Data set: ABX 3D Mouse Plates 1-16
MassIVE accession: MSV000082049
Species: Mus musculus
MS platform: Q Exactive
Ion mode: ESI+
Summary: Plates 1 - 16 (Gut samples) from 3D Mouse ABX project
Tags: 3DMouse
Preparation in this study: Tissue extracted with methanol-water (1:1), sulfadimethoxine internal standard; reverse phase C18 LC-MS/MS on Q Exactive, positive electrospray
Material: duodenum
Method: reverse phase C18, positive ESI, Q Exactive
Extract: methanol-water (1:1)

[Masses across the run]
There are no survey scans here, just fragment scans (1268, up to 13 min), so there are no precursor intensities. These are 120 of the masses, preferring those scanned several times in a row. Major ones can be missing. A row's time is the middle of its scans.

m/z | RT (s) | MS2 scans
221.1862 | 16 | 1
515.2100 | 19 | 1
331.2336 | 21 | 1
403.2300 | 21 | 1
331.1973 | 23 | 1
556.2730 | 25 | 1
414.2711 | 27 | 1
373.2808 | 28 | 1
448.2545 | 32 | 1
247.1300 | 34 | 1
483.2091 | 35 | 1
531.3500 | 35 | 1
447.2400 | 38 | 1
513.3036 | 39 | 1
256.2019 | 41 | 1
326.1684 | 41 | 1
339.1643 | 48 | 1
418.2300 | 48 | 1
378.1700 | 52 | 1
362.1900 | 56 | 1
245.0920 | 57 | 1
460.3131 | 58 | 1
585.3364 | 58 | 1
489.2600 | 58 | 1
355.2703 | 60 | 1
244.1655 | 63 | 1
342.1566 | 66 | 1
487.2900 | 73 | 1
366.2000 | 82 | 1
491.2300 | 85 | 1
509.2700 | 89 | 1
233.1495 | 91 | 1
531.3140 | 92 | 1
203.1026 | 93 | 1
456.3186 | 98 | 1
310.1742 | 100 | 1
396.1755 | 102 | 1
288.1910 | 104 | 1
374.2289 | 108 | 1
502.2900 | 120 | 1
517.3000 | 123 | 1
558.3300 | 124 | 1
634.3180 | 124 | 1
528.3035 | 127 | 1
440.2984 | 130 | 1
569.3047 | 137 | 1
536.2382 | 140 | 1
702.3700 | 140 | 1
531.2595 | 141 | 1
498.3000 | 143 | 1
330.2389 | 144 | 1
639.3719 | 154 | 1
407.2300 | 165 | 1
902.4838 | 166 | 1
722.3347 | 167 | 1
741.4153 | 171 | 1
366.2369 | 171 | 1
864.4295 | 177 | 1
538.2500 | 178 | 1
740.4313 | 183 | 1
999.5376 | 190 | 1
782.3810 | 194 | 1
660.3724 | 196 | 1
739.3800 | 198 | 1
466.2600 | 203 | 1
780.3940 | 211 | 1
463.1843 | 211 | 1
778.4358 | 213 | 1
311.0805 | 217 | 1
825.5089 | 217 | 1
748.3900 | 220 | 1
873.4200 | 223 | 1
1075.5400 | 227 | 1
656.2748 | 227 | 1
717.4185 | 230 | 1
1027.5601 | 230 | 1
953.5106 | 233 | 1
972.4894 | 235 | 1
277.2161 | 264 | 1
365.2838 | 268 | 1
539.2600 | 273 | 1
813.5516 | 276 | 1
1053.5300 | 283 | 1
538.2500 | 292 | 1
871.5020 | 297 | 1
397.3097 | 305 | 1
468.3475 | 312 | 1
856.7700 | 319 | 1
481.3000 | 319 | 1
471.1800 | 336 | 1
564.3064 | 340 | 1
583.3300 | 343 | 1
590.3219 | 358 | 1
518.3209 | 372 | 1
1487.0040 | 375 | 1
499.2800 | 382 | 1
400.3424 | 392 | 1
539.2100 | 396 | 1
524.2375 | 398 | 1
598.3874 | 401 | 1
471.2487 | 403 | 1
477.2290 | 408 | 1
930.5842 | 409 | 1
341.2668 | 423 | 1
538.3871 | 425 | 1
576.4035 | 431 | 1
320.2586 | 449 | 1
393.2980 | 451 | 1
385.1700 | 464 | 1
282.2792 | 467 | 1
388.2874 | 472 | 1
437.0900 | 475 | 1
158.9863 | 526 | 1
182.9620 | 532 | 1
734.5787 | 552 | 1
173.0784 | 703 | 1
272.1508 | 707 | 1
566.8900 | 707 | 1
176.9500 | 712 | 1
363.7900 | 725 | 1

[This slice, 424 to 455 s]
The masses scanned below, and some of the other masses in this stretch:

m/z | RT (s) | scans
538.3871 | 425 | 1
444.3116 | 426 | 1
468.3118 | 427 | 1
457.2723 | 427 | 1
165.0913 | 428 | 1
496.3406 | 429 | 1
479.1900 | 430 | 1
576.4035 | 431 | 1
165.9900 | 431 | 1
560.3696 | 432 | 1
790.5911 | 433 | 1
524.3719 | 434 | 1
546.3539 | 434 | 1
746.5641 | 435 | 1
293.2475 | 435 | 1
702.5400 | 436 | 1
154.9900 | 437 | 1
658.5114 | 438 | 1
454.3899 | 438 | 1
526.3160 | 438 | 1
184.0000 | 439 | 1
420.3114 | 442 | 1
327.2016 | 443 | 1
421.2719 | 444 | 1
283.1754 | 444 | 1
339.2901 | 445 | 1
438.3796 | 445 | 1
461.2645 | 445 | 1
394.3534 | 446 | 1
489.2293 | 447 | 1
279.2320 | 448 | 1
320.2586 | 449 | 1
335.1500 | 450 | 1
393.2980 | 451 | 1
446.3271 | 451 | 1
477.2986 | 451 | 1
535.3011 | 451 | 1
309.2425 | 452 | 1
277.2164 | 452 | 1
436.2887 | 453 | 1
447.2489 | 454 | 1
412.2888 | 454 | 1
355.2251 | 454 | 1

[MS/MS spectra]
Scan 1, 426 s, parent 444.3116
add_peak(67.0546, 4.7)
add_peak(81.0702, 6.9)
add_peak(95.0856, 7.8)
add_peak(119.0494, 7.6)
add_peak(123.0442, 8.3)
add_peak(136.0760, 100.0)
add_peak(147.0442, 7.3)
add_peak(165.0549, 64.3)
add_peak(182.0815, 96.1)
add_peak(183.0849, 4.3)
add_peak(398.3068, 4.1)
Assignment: A weak lead: FA 18:2 amide of tyrosine, C27H41NO4, [M+H]+.
Peaks: 67.0546: C5H7+; 81.0702: C6H9+; 95.0856: C7H11+; 119.0494: C8H7O+; 123.0442: C7H7O2+; 136.0760: C8H10NO+; 147.0442: C9H7O2+; 165.0549: C9H9O3+; 182.0815: C9H12NO3+; 398.3068: C26H40NO2+ (CH2O2 lost)

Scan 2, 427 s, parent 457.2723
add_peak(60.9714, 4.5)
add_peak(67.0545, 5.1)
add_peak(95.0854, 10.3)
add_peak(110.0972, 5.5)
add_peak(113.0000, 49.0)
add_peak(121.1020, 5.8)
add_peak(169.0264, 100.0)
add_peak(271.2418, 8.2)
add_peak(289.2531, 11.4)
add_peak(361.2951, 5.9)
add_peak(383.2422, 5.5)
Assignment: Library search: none. Tentative formulas, best first: C24H42O6P+, score 0.59. Top candidate: [M+H]+ of C24H41O6P. If C24H42O6P+: peaks explained: 289.2531 C20H33O+, 271.2418 C20H31+, 169.0264 C4H10O5P+, 121.1020 C9H13+, 113.0000 CH6O4P+, 95.0854 C7H11+, 67.0545 C5H7+.

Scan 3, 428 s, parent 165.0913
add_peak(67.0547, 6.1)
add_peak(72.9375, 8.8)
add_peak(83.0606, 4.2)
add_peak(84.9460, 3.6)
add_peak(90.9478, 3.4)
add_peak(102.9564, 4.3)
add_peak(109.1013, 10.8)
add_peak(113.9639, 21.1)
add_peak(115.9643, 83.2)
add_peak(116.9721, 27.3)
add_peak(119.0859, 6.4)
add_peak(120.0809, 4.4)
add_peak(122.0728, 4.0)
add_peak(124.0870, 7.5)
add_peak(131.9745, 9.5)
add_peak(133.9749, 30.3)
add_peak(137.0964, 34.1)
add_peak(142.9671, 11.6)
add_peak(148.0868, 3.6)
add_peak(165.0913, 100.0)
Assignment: Ion formula probably C10H13O2+. Some main peaks are unassigned, so the spectrum may be mixed.

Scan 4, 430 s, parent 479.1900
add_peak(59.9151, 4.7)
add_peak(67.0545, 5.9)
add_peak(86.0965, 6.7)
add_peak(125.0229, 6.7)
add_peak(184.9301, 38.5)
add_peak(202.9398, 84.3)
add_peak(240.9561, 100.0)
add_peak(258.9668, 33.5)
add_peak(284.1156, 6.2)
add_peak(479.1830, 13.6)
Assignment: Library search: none. No formula scored well. Small ions: 86.0965 C5H12N+, 67.0545 C5H7+.

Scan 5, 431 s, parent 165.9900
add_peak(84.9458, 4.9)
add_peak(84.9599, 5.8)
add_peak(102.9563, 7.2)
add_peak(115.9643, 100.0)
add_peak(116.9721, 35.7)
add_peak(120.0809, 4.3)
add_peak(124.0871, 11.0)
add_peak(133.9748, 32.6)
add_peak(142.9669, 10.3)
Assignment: Reads as inorganic or metal-containing ion.

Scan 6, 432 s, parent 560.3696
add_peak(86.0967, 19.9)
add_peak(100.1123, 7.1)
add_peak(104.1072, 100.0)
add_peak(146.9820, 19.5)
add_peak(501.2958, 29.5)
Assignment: Probably LPC 19:0, C27H56NO7P, as [M+Na]+.
Peaks: 86.0967: C5H12N+; 100.1123: C6H14N+; 104.1072: C5H14NO+; 146.9820: C2H5NaO4P+; 501.2958: C24H47NaO7P+ (C3H9N lost)

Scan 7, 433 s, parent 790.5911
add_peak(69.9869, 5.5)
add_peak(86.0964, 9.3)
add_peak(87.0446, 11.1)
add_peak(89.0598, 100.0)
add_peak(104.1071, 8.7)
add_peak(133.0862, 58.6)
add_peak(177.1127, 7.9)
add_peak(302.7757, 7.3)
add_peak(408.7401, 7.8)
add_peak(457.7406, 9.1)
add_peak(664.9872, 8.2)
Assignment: Ion formula probably C39H84NO14+.
Ranked candidates for C39H80O14 [M+NH4]+: CCCCCCCCCCCCCOCCOCCOCCOCCOCCOCCOCCOCCOCCOCCOCCOCCOCCO (47%); something else (53%)
Peaks: 87.0446: C4H7O2+; 89.0598: C4H9O2+; 133.0862: C6H13O3+; 177.1127: C8H17O4+

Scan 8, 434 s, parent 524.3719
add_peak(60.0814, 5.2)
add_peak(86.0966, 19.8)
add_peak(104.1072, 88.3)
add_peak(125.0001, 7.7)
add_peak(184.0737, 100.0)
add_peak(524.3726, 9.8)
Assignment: lysophosphatidylcholine; LPC 18:0; C26H54NO7P; [M+H]+.
Peaks: 60.0814: C3H10N+; 86.0966: C5H12N+; 104.1072: C5H14NO+; 125.0001: C2H6O4P+; 184.0737: C5H15NO4P+; 524.3726: precursor

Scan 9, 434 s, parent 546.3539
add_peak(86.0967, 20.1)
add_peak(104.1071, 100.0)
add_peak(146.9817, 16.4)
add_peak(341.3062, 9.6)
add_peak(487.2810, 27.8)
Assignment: Comes out with scan 8, and together they fit one molecule, C26H54NO7P, as [M+H]+ there and [M+Na]+ here. So this ion is probably C26H54NNaO7P+.
Peaks: 86.0967: C5H12N+; 104.1071: C5H14NO+; 146.9817: C2H5NaO4P+; 341.3062: C21H41O3+; 487.2810: C23H45NaO7P+ (C3H9N lost)

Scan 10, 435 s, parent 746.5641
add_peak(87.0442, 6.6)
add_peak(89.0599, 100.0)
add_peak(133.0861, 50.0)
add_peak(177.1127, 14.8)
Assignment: Likely formula C37H76O13 ([M+NH4]+, ion C37H80NO13+). Class: Organooxygen compounds.
Ranked candidates for C37H76O13 [M+NH4]+: CCCCCCCCCCCCCOCCOCCOCCOCCOCCOCCOCCOCCOCCOCCOCCOCCO (46%); CC(C)CCCCCCCCCCOCCOCCOCCOCCOCCOCCOCCOCCOCCOCCOCCOCCO (4%); something else (50%)
Peaks: 87.0442: C4H7O2+; 89.0599: C4H9O2+; 133.0861: C6H13O3+; 177.1127: C8H17O4+

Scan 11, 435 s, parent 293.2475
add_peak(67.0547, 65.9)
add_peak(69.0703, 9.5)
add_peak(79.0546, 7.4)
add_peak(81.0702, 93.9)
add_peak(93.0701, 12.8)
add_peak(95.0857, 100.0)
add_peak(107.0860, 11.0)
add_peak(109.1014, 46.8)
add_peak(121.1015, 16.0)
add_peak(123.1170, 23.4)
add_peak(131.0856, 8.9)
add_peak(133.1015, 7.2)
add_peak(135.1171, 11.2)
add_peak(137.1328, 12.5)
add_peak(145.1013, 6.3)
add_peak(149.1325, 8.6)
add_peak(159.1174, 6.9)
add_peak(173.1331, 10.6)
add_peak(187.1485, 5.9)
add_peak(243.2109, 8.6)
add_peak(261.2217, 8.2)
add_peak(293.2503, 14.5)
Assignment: A weak lead: FA 18:3 methyl ester, C19H32O2, [M+H]+.
Peaks: 67.0547: C5H7+; 69.0703: C5H9+; 79.0546: C6H7+; 81.0702: C6H9+; 93.0701: C7H9+; 95.0857: C7H11+; 107.0860: C8H11+; 109.1014: C8H13+; 121.1015: C9H13+; 123.1170: C9H15+; 131.0856: C10H11+; 133.1015: C10H13+; 135.1171: C10H15+; 137.1328: C10H17+; 145.1013: C11H13+; 149.1325: C11H17+; 159.1174: C12H15+; 243.2109: C18H27+; 261.2217: C18H29O+ (CH4O lost); 293.2503: precursor

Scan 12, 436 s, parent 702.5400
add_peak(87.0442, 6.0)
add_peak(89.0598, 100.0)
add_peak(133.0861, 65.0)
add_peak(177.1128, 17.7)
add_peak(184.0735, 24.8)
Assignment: Likely formula C35H72O12 ([M+NH4]+, ion C35H76NO12+). Class: Organooxygen compounds.
Ranked candidates for C35H72O12 [M+NH4]+: CCCCCCCCCCCCCOCCOCCOCCOCCOCCOCCOCCOCCOCCOCCOCCO (46%); CC(C)CCCCCCCCCCOCCOCCOCCOCCOCCOCCOCCOCCOCCOCCOCCO (4%); something else (50%)
Peaks: 87.0442: C4H7O2+; 89.0598: C4H9O2+; 133.0861: C6H13O3+; 177.1128: C8H17O4+

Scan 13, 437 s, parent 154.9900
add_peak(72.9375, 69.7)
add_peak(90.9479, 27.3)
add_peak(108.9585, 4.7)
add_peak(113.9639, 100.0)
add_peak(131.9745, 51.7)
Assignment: Reads as inorganic or metal-containing ion.

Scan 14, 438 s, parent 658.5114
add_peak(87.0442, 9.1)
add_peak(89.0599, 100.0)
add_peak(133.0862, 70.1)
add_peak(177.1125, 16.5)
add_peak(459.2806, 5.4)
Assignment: Likely formula C33H68O11 ([M+NH4]+, ion C33H72NO11+). Class: Organooxygen compounds.
Ranked candidates for C33H68O11 [M+NH4]+: C13-Alcohol-10-ethoxylate, CCCCCCCCCCCCCOCCOCCOCCOCCOCCOCCOCCOCCOCCOCCO (23%); CCCCCCCCCCCC(C)OCCOCCOCCOCCOCCOCCOCCOCCOCCOCCO (20%); CC(C)CCCCCCCCCCOCCOCCOCCOCCOCCOCCOCCOCCOCCOCCO (5%); something else (52%)
Peaks: 87.0442: C4H7O2+; 89.0599: C4H9O2+; 133.0862: C6H13O3+; 177.1125: C8H17O4+; 459.2806: C20H43O11+

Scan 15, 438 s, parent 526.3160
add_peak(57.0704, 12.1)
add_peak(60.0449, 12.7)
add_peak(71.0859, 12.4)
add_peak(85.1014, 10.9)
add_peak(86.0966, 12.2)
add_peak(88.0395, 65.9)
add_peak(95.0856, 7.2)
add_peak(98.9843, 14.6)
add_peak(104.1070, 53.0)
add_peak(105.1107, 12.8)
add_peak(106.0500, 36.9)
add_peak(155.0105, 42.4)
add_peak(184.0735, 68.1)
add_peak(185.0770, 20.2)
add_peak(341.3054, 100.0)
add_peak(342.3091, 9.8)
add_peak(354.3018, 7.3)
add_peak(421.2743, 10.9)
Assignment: A weak lead: LPS 18:0, C24H48NO9P, [M+H]+.
Peaks: 57.0704: C4H9+; 60.0449: C2H6NO+; 71.0859: C5H11+; 85.1014: C6H13+; 86.0966: C5H12N+; 88.0395: C3H6NO2+; 95.0856: C7H11+; 98.9843: H4O4P+; 104.1070: C5H14NO+; 106.0500: C3H8NO3+; 155.0105: C3H8O5P+; 184.0735: C5H15NO4P+; 341.3054: C21H41O3+; 354.3018: C21H40NO3+

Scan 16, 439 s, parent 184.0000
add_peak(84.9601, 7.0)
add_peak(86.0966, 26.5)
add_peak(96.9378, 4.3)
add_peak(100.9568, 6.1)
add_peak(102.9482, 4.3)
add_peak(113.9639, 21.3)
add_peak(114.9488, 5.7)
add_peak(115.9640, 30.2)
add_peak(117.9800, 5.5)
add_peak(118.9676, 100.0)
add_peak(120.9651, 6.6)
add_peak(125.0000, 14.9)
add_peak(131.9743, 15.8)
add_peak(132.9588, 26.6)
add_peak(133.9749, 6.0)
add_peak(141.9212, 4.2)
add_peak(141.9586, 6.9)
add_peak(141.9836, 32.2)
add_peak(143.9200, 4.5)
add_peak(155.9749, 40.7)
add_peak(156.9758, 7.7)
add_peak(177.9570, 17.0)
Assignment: Reads as inorganic or metal-containing ion.

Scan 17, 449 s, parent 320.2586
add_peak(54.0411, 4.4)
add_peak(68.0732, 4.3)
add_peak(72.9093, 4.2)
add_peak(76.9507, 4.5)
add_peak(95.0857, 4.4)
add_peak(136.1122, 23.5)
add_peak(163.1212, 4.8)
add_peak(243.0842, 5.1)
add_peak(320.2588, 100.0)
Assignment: Ion formula probably C20H34NO2+.
Ranked candidates: CC=C(C)CC(C)CC(C)C(=O)N1C(=O)C2CCC1(C)C2(C)C as [M+H]+ (9%); Methyltestosterone, CC12CCC(=O)C=C1CCC1C2CCC2(C)C1CCC2(C)O as [M+NH4]+ (4%); something else (87%)
Peaks: 95.0857: C7H11+; 136.1122: C9H14N+; 320.2588: precursor

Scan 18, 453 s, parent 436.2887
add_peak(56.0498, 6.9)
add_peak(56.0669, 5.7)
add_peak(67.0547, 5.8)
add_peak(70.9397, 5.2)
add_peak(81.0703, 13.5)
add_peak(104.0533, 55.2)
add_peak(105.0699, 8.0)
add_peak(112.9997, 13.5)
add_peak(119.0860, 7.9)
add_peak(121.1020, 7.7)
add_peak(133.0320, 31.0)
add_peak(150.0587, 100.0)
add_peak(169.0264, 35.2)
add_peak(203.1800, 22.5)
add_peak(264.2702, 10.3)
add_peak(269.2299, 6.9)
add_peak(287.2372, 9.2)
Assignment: A weak lead: FA 20:4 amide of methionine, C25H41NO3S, [M+H]+.
Peaks: 56.0498: C3H6N+; 67.0547: C5H7+; 81.0703: C6H9+; 104.0533: C4H10NS+; 105.0699: C8H9+; 119.0860: C9H11+; 121.1020: C9H13+; 133.0320: C5H9O2S+; 150.0587: C5H12NO2S+; 203.1800: C15H23+; 269.2299: C17H33S+; 287.2372: C20H31O+

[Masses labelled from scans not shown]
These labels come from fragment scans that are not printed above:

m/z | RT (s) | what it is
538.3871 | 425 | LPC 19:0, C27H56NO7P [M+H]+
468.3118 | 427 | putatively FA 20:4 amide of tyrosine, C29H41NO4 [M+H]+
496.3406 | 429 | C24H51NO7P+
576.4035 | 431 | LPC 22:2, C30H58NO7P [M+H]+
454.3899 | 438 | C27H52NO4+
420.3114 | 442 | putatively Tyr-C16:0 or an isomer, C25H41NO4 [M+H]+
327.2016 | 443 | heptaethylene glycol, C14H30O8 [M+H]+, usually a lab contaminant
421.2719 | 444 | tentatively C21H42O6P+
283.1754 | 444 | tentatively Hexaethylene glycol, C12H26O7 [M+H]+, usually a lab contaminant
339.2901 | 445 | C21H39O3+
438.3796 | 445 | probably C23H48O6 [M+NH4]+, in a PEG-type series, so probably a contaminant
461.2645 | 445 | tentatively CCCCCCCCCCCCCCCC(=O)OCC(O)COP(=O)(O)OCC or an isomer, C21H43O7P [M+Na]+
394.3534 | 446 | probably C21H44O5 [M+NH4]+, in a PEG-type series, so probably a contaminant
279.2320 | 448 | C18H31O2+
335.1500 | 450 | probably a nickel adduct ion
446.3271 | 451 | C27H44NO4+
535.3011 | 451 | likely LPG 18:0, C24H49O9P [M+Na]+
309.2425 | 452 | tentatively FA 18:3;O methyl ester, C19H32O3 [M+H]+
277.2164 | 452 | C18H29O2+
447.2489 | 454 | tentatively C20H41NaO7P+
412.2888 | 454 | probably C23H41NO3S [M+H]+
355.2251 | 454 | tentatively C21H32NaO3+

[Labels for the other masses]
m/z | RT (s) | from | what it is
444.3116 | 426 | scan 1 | tentatively FA 18:2 amide of tyrosine, C27H41NO4 [M+H]+
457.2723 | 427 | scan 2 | no label
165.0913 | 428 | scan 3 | tentatively C10H13O2+ (the spectrum may be mixed)
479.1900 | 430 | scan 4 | no label
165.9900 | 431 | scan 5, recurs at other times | probably an inorganic or metal-containing ion (perhaps background, or a peak's tail)
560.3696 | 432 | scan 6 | likely LPC 19:0, C27H56NO7P [M+Na]+
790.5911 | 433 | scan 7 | tentatively C39H84NO14+
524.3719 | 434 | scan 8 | LPC 18:0, C26H54NO7P [M+H]+
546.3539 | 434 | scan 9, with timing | probably [M+Na]+ of the molecule that gives 524.3719 (LPC 18:0)
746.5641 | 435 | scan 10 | probably C37H76O13 [M+NH4]+
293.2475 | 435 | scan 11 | tentatively FA 18:3 methyl ester, C19H32O2 [M+H]+
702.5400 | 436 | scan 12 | probably C35H72O12 [M+NH4]+
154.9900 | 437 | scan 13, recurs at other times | probably an inorganic or metal-containing ion (perhaps background, or a peak's tail)
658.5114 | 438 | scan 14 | probably C33H68O11 [M+NH4]+
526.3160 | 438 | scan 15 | tentatively LPS 18:0, C24H48NO9P [M+H]+
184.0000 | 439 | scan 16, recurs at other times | probably an inorganic or metal-containing ion (perhaps background, or a peak's tail)
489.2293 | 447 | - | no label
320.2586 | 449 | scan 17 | tentatively C20H34NO2+
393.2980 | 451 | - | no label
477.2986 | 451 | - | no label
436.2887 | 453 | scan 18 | tentatively FA 20:4 amide of methionine, C25H41NO3S [M+H]+

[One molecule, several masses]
- At 434 s, 2 masses probably come from one molecule, LPC 18:0 (C26H54NO7P): 524.3719 [M+H]+ and 546.3539 [M+Na]+.